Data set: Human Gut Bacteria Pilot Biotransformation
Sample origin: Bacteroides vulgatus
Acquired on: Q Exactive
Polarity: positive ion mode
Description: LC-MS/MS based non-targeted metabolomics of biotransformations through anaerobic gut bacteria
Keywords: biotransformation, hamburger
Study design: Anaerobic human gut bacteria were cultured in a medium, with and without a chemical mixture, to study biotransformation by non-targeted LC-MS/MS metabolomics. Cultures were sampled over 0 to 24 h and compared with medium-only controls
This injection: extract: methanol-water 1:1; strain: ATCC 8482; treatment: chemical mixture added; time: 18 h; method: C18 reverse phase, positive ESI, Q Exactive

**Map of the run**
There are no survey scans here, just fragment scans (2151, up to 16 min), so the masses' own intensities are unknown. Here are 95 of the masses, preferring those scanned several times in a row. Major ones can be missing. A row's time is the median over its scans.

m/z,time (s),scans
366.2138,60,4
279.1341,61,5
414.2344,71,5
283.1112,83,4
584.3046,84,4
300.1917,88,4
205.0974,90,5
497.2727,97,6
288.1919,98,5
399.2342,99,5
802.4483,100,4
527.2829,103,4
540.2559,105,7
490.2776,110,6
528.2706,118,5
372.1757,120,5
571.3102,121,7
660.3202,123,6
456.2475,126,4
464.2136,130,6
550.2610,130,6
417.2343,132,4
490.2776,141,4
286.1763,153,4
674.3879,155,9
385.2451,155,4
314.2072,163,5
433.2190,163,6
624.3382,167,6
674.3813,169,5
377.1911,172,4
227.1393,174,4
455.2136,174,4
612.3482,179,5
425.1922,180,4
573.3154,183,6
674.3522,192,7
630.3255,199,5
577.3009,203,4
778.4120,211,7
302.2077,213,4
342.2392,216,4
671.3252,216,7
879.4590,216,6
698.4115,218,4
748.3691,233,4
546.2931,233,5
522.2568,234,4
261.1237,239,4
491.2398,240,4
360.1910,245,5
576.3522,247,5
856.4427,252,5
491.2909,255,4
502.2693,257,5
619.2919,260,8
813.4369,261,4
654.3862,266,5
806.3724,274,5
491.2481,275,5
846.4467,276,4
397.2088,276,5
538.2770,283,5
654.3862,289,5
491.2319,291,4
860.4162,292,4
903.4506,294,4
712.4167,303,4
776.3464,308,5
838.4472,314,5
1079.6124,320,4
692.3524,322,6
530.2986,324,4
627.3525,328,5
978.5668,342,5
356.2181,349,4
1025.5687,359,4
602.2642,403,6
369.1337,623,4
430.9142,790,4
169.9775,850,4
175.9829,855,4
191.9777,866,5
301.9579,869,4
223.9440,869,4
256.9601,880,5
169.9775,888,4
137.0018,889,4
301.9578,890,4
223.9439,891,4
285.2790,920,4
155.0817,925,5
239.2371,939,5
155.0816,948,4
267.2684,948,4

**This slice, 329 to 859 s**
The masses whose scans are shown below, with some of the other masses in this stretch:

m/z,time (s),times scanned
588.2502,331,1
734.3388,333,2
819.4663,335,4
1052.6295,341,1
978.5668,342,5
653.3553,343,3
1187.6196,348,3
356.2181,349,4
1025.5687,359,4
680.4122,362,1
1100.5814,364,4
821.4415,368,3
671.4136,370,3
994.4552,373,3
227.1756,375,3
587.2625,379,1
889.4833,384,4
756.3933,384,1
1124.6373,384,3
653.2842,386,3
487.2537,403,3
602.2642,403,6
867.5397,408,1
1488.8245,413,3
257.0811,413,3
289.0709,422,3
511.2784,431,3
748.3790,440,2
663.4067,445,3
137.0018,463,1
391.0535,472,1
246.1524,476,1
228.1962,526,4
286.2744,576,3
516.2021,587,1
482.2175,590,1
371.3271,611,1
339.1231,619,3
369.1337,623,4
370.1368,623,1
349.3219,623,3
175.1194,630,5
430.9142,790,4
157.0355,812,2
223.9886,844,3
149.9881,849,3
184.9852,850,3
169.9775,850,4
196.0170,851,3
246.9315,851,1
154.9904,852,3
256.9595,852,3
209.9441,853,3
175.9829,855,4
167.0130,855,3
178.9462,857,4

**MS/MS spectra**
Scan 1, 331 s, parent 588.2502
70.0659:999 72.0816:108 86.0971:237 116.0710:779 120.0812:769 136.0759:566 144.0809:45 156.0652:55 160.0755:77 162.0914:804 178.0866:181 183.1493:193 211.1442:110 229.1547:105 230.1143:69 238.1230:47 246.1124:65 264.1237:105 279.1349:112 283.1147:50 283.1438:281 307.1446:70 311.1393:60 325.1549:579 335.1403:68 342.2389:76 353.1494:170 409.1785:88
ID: Fragments with one fitting formula: 136.0759 C8H10NO+, 120.0812 C8H10N+, 116.0710 C5H10NO2+, 86.0971 C5H12N+. Commonly read as 136.0759 (tyrosine immonium), 120.0812 (phenylalanine immonium), 86.0971 (leucine or isoleucine immonium), though other structures fit. No confident formula. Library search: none.

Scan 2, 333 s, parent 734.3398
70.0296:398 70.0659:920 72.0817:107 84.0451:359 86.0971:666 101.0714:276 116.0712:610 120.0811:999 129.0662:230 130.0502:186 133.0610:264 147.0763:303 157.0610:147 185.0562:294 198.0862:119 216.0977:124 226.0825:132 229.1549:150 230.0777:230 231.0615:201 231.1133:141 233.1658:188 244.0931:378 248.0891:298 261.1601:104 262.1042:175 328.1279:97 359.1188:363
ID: Ion formula probably C33H48N7O12+.
Peak assignments:
m/z 70.0296 C3H4NO+
m/z 70.0659 C4H8N+
m/z 72.0817 C4H10N+
m/z 84.0451 C4H6NO+
m/z 86.0971 C5H12N+
m/z 101.0714 C4H9N2O+
m/z 116.0712 C5H10NO2+
m/z 120.0811 C8H10N+
m/z 129.0662 C5H9N2O2+
m/z 130.0502 C5H8NO3+
m/z 133.0610 C4H9N2O3+
m/z 147.0763 C5H11N2O3+
m/z 157.0610 C6H9N2O3+
m/z 185.0562 C7H9N2O4+
m/z 198.0862 C6H10N6O2+•
m/z 216.0977 C8H14N3O4+
m/z 226.0825 C9H12N3O4+
m/z 229.1549 C11H21N2O3+
m/z 230.0777 C8H12N3O5+
m/z 231.0615 C8H11N2O6+
m/z 231.1133 C13H15N2O2+
m/z 233.1658 C14H21N2O+
m/z 244.0931 C9H14N3O5+
m/z 261.1601 C15H21N2O2+
m/z 262.1042 C9H16N3O6+

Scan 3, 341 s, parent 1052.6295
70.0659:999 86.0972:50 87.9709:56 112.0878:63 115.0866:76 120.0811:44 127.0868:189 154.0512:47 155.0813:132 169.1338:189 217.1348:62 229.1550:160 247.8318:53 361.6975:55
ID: Fragments with one fitting formula: 169.1338 C9H17N2O+, 127.0868 C6H11N2O+, 115.0866 C5H11N2O+. No confident formula. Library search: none.

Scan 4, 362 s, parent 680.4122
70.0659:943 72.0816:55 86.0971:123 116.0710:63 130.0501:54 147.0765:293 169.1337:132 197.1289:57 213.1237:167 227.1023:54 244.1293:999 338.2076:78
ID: Fragments with one fitting formula: 169.1337 C9H17N2O+, 147.0765 C5H11N2O3+, 130.0501 C5H8NO3+, 116.0710 C5H10NO2+, 86.0971 C5H12N+. Formula candidates: C35H58N3O10+, score 0.14. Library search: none.

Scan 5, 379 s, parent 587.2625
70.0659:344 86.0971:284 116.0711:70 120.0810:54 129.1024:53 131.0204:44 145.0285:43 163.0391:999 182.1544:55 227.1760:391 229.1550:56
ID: Fragments with one fitting formula: 129.1024 C6H13N2O+, 120.0810 C8H10N+, 116.0711 C5H10NO2+, 86.0971 C5H12N+. Commonly read as 86.0971 (leucine or isoleucine immonium), though other structures fit. No confident formula. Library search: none.

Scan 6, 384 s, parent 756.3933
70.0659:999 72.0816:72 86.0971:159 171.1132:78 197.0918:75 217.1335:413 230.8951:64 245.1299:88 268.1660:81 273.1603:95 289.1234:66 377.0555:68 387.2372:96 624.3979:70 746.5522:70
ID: Fragments with one fitting formula: 171.1132 C8H15N2O2+, 86.0971 C5H12N+. Commonly read as 86.0971 (leucine or isoleucine immonium), though other structures fit. No confident formula. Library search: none.

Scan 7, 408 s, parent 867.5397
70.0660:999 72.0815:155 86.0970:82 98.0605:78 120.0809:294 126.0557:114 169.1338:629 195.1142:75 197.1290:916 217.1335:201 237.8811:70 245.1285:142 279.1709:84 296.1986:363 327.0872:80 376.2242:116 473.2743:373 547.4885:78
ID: Likely formula C45H70N8O9 ([M+H]+, ion C45H71N8O9+). Class: Polypeptides.
Peak assignments:
m/z 70.0660 C4H8N+
m/z 72.0815 C4H10N+
m/z 86.0970 C5H12N+
m/z 98.0605 C5H8NO+
m/z 120.0809 C8H10N+
m/z 126.0557 C6H8NO2+
m/z 169.1338 C9H17N2O+
m/z 195.1142 C10H15N2O2+
m/z 197.1290 C10H17N2O2+
m/z 217.1335 C13H17N2O+
m/z 245.1285 C14H17N2O2+
m/z 279.1709 C15H23N2O3+
m/z 547.4885 C39H63O+

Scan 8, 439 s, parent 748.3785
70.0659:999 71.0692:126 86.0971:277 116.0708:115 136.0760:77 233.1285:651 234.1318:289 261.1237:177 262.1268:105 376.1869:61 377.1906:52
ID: Ion formula probably C39H51N6O9+. The selected precursor is its M+1 isotope peak.

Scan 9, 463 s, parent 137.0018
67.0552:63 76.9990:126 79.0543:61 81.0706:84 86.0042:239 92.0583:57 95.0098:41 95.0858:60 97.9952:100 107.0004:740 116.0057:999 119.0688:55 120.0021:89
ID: No confident formula. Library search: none.

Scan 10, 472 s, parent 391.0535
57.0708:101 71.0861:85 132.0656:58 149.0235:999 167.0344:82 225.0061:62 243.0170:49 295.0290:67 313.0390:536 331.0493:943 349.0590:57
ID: Formula candidates: C16H15N4O4S2+, score 0.74. If right, neutral C16H14N4O4S2, [M+H]+. Assuming C16H15N4O4S2+: fragment formulas: 331.0493 C14H11N4O4S+, 313.0390 C14H9N4O3S+, 167.0344 C8H7O4+, 149.0235 C8H5O3+, 57.0708 C4H9+. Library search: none.

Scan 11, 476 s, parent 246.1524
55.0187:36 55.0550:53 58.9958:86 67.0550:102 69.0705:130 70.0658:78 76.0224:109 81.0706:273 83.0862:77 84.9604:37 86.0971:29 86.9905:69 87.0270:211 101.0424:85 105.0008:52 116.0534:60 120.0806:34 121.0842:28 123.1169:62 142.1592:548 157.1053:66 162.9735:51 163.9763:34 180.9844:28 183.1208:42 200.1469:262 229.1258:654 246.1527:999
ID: Tentatively 2-octyl-1,3-thiazolidine-4-carboxylic acid, CCCCCCCCC1NC(C(=O)O)CS1 (C12H23NO2S, [M+H]+). Class: Carboxylic acids and derivatives.
Candidates for C12H23NO2S [M+H]+, with the chance of each:
0.70 2-octyl-1,3-thiazolidine-4-carboxylic acid, CCCCCCCCC1NC(C(=O)O)CS1
0.30 other
Peak assignments:
m/z 55.0187 C3H3O+
m/z 55.0550 C4H7+
m/z 58.9958 C2H3S+
m/z 67.0550 C5H7+
m/z 69.0705 C5H9+
m/z 70.0658 C4H8N+
m/z 76.0224 C2H6NS+
m/z 81.0706 C6H9+
m/z 83.0862 C6H11+
m/z 86.0971 C5H12N+
m/z 86.9905 C3H3OS+
m/z 87.0270 C4H7S+
m/z 101.0424 C5H9S+
m/z 105.0008 C3H5O2S+
m/z 116.0534 C5H10NS+
m/z 120.0806 C8H10N+
m/z 123.1169 C9H15+
m/z 142.1592 C9H20N+
m/z 157.1053 C9H17S+
m/z 183.1208 C11H19S+
m/z 200.1469 C11H22NS+
m/z 229.1258 C12H21O2S+
m/z 246.1527 C12H24NO2S+ (precursor)

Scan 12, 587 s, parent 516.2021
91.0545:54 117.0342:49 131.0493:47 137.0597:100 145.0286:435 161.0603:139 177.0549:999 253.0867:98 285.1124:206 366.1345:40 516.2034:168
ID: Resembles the [M+H]+ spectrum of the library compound (COc1ccc(C=CC(=O)CC(=O)C=Cc2cccc(O)c2OC)cc1O, m/z 369.1333); the precursor differs by +C9H9NO. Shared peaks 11, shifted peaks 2. Likely C30H29NO7, observed as [M+H]+. The formula is firmer than the structure.
Peak assignments:
m/z 91.0545 C7H7+
m/z 117.0342 C8H5O+
m/z 131.0493 C9H7O+
m/z 137.0597 C8H9O2+
m/z 145.0286 C9H5O2+
m/z 161.0603 C10H9O2+
m/z 177.0549 C10H9O3+
m/z 253.0867 C16H13O3+
m/z 285.1124 C17H17O4+
m/z 366.1345 C21H20NO5+
m/z 516.2034 C30H30NO7+ (precursor)

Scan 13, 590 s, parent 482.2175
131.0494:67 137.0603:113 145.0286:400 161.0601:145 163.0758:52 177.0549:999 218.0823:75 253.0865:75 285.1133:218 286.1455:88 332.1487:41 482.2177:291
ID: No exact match. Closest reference: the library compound, COc1ccc(C=CC(=O)CC(=O)C=Cc2cccc(O)c2OC)cc1O ([M+H]+ 369.1333), shifted by +113.0841 (+C6H11NO). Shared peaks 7, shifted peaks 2. Formula C27H31NO7, [M+H]+. The link is tentative.
Peak assignments:
m/z 137.0603 C8H9O2+
m/z 145.0286 C9H5O2+
m/z 161.0601 C10H9O2+
m/z 177.0549 C10H9O3+
m/z 253.0865 C16H13O3+
m/z 285.1133 C17H17O4+
m/z 482.2177 C27H32NO7+ (precursor)

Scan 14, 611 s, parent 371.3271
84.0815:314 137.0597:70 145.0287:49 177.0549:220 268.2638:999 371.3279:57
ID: Ion formula probably C21H43N2O3+.
Peak assignments:
m/z 84.0815 C5H10N+
m/z 137.0597 C8H9O2+
m/z 268.2638 C17H34NO+
m/z 371.3279 C21H43N2O3+ (precursor)

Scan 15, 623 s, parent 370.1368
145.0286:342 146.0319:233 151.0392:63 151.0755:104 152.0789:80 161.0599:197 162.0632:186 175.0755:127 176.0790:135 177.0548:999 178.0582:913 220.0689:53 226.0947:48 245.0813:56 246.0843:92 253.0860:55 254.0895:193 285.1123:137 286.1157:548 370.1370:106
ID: Ion formula probably C21H21O6+. The selected precursor is its M+1 isotope peak.

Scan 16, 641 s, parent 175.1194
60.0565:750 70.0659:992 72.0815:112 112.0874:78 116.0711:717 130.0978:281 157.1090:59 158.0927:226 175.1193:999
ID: Tentatively Arginine, NC(N)=NCCCC(N)C(=O)O or a related isomer (C6H14N4O2, [M+H]+). Class: Carboxylic acids and derivatives.
Candidates for C6H14N4O2 [M+H]+, with the chance of each:
0.49 Arginine, NC(N)=NCCCC(N)C(=O)O
0.51 other
Peak assignments:
m/z 70.0659 C4H8N+
m/z 72.0815 C4H10N+
m/z 112.0874 C5H10N3+
m/z 116.0711 C5H10NO2+
m/z 130.0978 C5H12N3O+
m/z 157.1090 C6H13N4O+
m/z 158.0927 C6H12N3O2+
m/z 175.1193 C6H15N4O2+ (precursor)

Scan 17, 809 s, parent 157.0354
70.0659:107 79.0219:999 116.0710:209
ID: Possibly a dimer of the ion at 79.0219. No confident formula. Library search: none.

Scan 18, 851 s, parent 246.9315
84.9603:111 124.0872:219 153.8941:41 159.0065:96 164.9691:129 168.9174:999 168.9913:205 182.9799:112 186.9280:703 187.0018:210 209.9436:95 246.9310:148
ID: Likely inorganic or metal-containing ion.

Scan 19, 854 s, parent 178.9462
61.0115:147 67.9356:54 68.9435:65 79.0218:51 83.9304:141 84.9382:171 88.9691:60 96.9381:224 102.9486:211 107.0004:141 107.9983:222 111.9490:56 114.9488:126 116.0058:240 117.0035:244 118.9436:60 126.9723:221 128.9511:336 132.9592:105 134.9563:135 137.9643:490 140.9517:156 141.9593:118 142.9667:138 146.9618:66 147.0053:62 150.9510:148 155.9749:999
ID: Likely inorganic or metal-containing ion.

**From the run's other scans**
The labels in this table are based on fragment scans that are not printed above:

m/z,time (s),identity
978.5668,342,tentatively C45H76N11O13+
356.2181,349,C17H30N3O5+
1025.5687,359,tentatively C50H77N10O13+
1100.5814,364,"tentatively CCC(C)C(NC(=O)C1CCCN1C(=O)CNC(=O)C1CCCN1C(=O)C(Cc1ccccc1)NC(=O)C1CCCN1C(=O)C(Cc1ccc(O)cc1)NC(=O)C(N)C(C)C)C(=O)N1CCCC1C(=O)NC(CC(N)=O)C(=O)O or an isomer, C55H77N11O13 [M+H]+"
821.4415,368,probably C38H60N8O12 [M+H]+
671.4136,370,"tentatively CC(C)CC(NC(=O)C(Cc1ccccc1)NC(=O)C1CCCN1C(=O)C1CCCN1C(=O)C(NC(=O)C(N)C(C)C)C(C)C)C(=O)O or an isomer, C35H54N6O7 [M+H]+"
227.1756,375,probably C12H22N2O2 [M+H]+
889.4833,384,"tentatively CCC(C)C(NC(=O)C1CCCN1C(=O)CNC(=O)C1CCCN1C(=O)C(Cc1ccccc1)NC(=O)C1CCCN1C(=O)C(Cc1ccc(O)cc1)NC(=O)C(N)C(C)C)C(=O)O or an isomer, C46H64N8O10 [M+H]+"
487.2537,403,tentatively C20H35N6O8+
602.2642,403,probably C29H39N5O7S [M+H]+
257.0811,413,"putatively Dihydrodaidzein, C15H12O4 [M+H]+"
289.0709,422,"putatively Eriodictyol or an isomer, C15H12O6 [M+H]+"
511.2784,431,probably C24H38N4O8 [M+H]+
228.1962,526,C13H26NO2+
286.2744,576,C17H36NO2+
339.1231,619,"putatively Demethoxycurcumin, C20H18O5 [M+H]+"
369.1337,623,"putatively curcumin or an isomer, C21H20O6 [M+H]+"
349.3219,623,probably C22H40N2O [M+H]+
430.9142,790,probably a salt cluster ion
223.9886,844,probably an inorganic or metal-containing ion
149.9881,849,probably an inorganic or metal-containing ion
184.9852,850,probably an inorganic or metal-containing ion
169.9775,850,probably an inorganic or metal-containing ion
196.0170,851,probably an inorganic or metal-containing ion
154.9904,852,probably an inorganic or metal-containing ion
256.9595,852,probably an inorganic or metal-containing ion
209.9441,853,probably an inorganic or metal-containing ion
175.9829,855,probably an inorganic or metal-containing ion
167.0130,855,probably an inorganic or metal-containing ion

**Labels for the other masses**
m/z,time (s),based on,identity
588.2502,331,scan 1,unknown
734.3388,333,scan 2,tentatively C33H48N7O12+
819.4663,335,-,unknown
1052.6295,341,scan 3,unknown
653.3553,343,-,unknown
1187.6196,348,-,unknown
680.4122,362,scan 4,unknown
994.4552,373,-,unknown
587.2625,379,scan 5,unknown
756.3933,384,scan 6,unknown
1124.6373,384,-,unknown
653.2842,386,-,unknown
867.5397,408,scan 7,probably C45H70N8O9 [M+H]+
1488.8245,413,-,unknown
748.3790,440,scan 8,perhaps an isotope peak of C39H51N6O9+
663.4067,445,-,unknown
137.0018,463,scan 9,unknown
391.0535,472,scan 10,unknown
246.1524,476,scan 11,"tentatively 2-octyl-1,3-thiazolidine-4-carboxylic acid, C12H23NO2S [M+H]+"
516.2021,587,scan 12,probably C30H29NO7 [M+H]+
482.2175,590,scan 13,probably C27H31NO7 [M+H]+
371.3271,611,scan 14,tentatively C21H43N2O3+
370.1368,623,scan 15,perhaps an isotope peak of C21H21O6+
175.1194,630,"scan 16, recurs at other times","tentatively Arginine or an isomer, C6H14N4O2 [M+H]+ (perhaps background, or a peak's tail)"
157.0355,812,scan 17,unknown
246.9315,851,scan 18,probably an inorganic or metal-containing ion
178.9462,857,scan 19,probably an inorganic or metal-containing ion